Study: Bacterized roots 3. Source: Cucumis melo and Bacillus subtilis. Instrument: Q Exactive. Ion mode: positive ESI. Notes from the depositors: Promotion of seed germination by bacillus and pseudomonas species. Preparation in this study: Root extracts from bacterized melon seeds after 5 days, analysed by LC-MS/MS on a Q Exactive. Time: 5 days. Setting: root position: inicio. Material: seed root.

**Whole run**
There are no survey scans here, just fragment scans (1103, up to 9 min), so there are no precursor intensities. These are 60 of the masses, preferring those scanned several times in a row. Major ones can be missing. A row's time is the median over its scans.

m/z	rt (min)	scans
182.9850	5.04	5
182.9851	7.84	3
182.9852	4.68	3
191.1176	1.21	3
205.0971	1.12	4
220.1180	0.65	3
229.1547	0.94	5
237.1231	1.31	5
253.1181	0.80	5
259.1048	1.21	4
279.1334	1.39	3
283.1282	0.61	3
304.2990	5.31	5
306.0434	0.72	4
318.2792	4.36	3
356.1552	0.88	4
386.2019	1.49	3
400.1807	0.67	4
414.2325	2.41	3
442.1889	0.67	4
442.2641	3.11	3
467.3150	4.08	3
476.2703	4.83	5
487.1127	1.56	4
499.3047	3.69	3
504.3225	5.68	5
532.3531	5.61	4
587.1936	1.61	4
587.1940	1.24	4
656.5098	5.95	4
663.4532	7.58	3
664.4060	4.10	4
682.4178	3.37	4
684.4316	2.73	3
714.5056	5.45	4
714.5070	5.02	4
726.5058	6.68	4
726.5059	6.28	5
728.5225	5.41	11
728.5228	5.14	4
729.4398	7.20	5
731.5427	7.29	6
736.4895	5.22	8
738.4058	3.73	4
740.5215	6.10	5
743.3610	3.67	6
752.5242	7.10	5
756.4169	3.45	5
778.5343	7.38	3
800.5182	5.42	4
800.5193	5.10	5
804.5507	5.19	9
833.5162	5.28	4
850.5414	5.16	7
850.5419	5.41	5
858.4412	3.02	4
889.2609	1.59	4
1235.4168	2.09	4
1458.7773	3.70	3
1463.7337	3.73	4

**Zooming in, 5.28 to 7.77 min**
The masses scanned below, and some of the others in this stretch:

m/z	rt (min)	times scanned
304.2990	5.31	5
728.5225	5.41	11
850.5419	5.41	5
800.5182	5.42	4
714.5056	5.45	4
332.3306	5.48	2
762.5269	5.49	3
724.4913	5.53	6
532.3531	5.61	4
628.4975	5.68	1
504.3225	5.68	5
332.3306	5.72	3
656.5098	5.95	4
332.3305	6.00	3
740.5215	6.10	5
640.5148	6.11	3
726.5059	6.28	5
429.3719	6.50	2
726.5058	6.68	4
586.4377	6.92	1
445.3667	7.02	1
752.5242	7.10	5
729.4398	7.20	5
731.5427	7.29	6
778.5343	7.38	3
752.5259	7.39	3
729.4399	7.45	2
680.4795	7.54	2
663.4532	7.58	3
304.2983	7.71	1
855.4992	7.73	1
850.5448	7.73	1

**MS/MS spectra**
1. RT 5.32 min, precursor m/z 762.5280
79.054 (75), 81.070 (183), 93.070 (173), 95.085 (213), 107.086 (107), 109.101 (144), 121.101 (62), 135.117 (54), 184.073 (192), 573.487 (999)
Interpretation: PG 34:3, C40H73O10P, [M+NH4]+; phosphatidylglycerol (or its isomer BMP) by its class-specific fragments.
Peak assignments: m/z 573.487 C37H65O4+ | m/z 135.117 C10H15+ | m/z 121.101 C9H13+ | m/z 109.101 C8H13+ | m/z 107.086 C8H11+ | m/z 95.085 C7H11+ | m/z 93.070 C7H9+ | m/z 81.070 C6H9+ | m/z 79.054 C6H7+

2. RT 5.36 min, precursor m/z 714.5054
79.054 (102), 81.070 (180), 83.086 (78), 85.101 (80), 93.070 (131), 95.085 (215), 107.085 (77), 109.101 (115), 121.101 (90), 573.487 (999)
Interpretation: Fragments are those of a phosphatidylethanolamine. Mass fits PE 34:3, C39H72NO8P, as [M+H]+.
Peak assignments: m/z 573.487 C37H65O4+ | m/z 121.101 C9H13+ | m/z 109.101 C8H13+ | m/z 107.085 C8H11+ | m/z 95.085 C7H11+ | m/z 93.070 C7H9+ | m/z 85.101 C6H13+ | m/z 83.086 C6H11+ | m/z 81.070 C6H9+ | m/z 79.054 C6H7+

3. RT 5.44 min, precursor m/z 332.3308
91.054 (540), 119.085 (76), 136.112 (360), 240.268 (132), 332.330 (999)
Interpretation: The ion is C23H42N+. Likely class: Benzene and substituted derivatives.
Peak assignments: m/z 332.330 precursor | m/z 240.268 C16H34N+ (C7H8 lost) | m/z 136.112 C9H14N+ | m/z 119.085 C9H11+ | m/z 91.054 C7H7+

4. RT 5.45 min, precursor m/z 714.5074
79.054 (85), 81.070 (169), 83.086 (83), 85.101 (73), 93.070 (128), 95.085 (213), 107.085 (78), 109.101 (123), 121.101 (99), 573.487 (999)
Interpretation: Lipid: PE 34:3 (C39H72NO8P, [M+H]+).
Peak assignments: m/z 573.487 C37H65O4+ | m/z 121.101 C9H13+ | m/z 109.101 C8H13+ | m/z 107.085 C8H11+ | m/z 95.085 C7H11+ | m/z 93.070 C7H9+ | m/z 85.101 C6H13+ | m/z 83.086 C6H11+ | m/z 81.070 C6H9+ | m/z 79.054 C6H7+

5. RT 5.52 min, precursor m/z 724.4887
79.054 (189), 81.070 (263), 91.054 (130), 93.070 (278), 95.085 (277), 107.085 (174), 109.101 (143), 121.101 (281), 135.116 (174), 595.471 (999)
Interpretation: The ion is C38H72NNaO8P+. Another ion of the same compound would help confirm this.
Peak assignments: m/z 135.116 C10H15+ | m/z 121.101 C9H13+ | m/z 109.101 C8H13+ | m/z 107.085 C8H11+ | m/z 95.085 C7H11+ | m/z 93.070 C7H9+ | m/z 91.054 C7H7+ | m/z 81.070 C6H9+ | m/z 79.054 C6H7+

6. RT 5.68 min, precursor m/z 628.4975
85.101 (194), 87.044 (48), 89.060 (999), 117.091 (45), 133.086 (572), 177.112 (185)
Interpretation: [M+NH4]+ of C32H66O10; a weak lead is CCCCCCCCCCCCCCOCCOCCOCCOCCOCCOCCOCCOCCOCCO or something close to it. Likely class: Organooxygen compounds.
Peak assignments: m/z 177.112 C8H17O4+ | m/z 133.086 C6H13O3+ | m/z 117.091 C6H13O2+ | m/z 89.060 C4H9O2+ | m/z 87.044 C4H7O2+ | m/z 85.101 C6H13+

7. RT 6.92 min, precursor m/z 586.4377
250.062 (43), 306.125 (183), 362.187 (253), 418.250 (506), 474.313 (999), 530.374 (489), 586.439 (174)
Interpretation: Likely formula C36H60NO3P ([M+H]+, ion C36H61NO3P+). Likely class: Benzene and substituted derivatives.
Peak assignments: m/z 586.439 precursor | m/z 530.374 C32H53NO3P+ (C4H8 lost) | m/z 474.313 C28H45NO3P+ | m/z 418.250 C24H37NO3P+ | m/z 362.187 C20H29NO3P+ | m/z 306.125 C16H21NO3P+ | m/z 250.062 C12H13NO3P+
Structure candidates for C36H60NO3P [M+H]+, most likely first: 11% CCCCN(CCCC)P(=O)(Oc1ccc(C(C)(C)C)cc1C(C)(C)C)Oc1ccc(C(C)(C)C)cc1C(C)(C)C (in silico) | 3% CC(C)(C)c1cc(C(C)(C)C)c(OP(N)(=O)Oc2c(C(C)(C)C)cc(C(C)(C)C)cc2C(C)(C)C)c(C(C)(C)C)c1 (in silico) | 86% other

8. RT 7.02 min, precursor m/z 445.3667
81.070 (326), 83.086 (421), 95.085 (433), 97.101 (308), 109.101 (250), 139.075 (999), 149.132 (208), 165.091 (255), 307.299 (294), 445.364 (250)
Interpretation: The ion is C29H49O3+.
Peak assignments: m/z 445.364 precursor | m/z 307.299 C21H39O+ | m/z 165.091 C10H13O2+ | m/z 149.132 C11H17+ | m/z 139.075 C8H11O2+ | m/z 109.101 C8H13+ | m/z 97.101 C7H13+ | m/z 95.085 C7H11+ | m/z 83.086 C6H11+ | m/z 81.070 C6H9+

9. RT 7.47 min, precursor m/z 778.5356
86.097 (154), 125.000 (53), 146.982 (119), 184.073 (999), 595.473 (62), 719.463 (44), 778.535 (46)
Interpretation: The ion is C42H78NNaO8P+. Likely class: Glycerophospholipids.
Peak assignments: m/z 778.535 precursor | m/z 719.463 C39H69NaO8P+ (C3H9N lost) | m/z 595.473 C39H63O4+ | m/z 146.982 C2H5NaO4P+ | m/z 86.097 C5H12N+

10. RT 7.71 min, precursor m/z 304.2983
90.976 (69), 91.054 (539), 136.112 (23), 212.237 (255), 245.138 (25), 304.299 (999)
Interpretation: Benzododecinium, CCCCCCCCCCCC[N+](C)(C)Cc1ccccc1 or a close isomer (C21H38N, [M]+). Likely class: Benzene and substituted derivatives.
Peak assignments: m/z 304.299 precursor | m/z 212.237 C14H30N+ (C7H8 lost) | m/z 136.112 C9H14N+ | m/z 91.054 C7H7+

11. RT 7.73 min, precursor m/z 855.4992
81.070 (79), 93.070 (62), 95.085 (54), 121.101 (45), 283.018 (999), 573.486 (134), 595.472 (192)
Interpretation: [M+Na]+ of PI 34:3, C43H77O13P. Another ion of the same compound would help confirm this.
Peak assignments: m/z 595.472 C39H63O4+ | m/z 283.018 C6H13NaO9P+ | m/z 121.101 C9H13+ | m/z 95.085 C7H11+ | m/z 93.070 C7H9+ | m/z 81.070 C6H9+

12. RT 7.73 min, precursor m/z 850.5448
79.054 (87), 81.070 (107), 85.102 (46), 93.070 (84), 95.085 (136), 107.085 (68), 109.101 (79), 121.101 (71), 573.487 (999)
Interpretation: Comes out with scan 11, and the two masses fit one molecule, C43H77O13P, as [M+Na]+ there and [M+NH4]+ here. Fragments are those of a phosphatidylinositol. Mass fits PI 34:3, C43H77O13P, as [M+NH4]+. Sum composition; the individual chains are not resolved.
Peak assignments: m/z 573.487 C37H65O4+ | m/z 121.101 C9H13+ | m/z 109.101 C8H13+ | m/z 107.085 C8H11+ | m/z 95.085 C7H11+ | m/z 93.070 C7H9+ | m/z 85.102 C6H13+ | m/z 81.070 C6H9+ | m/z 79.054 C6H7+

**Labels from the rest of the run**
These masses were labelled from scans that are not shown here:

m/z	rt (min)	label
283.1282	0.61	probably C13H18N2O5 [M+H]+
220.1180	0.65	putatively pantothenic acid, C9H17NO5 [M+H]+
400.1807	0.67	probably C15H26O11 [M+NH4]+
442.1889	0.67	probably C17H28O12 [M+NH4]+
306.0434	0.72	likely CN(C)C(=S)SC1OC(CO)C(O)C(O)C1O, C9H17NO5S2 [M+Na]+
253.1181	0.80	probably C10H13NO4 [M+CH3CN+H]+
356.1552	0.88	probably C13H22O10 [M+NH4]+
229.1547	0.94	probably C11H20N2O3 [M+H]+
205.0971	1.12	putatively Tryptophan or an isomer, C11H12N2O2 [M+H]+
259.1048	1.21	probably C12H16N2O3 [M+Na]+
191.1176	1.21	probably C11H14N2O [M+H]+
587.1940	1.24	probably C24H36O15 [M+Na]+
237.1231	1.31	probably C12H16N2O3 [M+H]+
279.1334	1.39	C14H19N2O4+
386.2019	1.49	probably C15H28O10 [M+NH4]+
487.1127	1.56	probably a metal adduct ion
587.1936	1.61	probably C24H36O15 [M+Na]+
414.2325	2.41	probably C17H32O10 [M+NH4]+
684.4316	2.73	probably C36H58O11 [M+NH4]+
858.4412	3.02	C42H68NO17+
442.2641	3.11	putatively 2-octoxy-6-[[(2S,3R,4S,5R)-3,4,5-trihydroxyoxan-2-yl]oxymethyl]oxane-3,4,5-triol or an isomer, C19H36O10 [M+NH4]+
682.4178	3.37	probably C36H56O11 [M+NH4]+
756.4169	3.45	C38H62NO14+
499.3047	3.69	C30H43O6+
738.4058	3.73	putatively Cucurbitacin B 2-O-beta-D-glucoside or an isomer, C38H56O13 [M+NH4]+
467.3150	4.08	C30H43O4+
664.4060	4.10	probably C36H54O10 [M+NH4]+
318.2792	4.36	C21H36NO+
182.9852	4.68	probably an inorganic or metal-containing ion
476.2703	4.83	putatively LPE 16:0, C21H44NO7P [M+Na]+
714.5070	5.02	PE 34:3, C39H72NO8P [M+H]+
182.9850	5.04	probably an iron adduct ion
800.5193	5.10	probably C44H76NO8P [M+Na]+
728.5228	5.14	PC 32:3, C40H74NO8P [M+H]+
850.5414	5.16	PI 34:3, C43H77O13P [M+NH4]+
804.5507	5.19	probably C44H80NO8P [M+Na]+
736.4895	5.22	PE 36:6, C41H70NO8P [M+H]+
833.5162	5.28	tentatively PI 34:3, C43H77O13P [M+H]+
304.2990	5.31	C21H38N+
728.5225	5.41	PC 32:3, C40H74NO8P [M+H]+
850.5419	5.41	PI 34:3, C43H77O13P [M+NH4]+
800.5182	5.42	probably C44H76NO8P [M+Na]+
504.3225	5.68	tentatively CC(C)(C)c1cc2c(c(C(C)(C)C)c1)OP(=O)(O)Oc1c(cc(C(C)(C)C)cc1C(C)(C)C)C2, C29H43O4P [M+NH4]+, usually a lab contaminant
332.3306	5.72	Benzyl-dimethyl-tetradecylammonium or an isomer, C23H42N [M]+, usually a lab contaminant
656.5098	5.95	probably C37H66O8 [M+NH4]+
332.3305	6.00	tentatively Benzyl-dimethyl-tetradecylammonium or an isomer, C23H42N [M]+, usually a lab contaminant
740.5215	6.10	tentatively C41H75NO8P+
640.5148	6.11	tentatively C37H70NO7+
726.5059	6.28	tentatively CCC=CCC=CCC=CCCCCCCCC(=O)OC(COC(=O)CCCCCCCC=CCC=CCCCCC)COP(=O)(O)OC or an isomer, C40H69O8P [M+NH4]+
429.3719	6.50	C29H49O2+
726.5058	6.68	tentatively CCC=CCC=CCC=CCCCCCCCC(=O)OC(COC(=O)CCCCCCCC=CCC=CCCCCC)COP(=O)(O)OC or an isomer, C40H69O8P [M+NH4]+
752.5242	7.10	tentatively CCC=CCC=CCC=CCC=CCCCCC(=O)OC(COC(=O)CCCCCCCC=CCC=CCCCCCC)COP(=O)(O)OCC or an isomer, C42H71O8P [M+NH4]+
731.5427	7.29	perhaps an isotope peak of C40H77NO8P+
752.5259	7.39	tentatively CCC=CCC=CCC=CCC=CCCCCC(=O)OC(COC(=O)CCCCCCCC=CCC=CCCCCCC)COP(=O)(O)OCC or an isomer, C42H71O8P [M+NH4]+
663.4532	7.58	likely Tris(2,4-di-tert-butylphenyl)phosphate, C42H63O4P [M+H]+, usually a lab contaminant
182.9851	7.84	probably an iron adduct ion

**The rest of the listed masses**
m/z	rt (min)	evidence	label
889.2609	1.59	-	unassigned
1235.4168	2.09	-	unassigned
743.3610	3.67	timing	probably [M+Na]+ of the molecule that gives 738.4058 (putatively Cucurbitacin B 2-O-beta-D-glucoside or an isomer)
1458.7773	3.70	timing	probably [2M+NH4]+ of the molecule that gives 738.4058 (putatively Cucurbitacin B 2-O-beta-D-glucoside or an isomer)
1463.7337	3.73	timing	probably [2M+Na]+ of the molecule that gives 738.4058 (putatively Cucurbitacin B 2-O-beta-D-glucoside or an isomer)
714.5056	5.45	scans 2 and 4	PE 34:3, C39H72NO8P [M+H]+
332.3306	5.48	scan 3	C23H42N+
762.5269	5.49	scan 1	PG 34:3 or its isomer BMP, C40H73O10P [M+NH4]+
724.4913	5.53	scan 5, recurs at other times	probably C38H72NNaO8P+ (perhaps background, or a peak's tail)
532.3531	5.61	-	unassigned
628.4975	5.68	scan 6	tentatively CCCCCCCCCCCCCCOCCOCCOCCOCCOCCOCCOCCOCCOCCO or an isomer, C32H66O10 [M+NH4]+, usually a lab contaminant
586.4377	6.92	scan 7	probably C36H60NO3P [M+H]+
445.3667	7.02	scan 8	C29H49O3+
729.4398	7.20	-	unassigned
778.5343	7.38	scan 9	C42H78NNaO8P+
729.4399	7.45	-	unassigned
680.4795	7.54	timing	probably [M+NH4]+ of the molecule that gives 663.4532 (likely Tris(2,4-di-tert-butylphenyl)phosphate), usually a lab contaminant
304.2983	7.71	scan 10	Benzododecinium or an isomer, C21H38N [M]+, usually a lab contaminant
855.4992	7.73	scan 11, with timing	probably [M+Na]+ of the molecule that gives 850.5448 (PI 34:3)
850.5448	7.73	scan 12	PI 34:3, C43H77O13P [M+NH4]+

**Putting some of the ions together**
- At 3.73 min, 4 masses probably come from one molecule, putatively Cucurbitacin B 2-O-beta-D-glucoside or an isomer (C38H56O13): 738.4058 [M+NH4]+, 743.3610 [M+Na]+, 1463.7337 [2M+Na]+ and 1458.7773 [2M+NH4]+.
- At 7.58 min, 2 masses probably come from one molecule, likely Tris(2,4-di-tert-butylphenyl)phosphate (C42H63O4P), usually a lab contaminant: 663.4532 [M+H]+ and 680.4795 [M+NH4]+.
- At 7.73 min, 2 masses probably come from one molecule, PI 34:3 (C43H77O13P): 850.5448 [M+NH4]+ and 855.4992 [M+Na]+.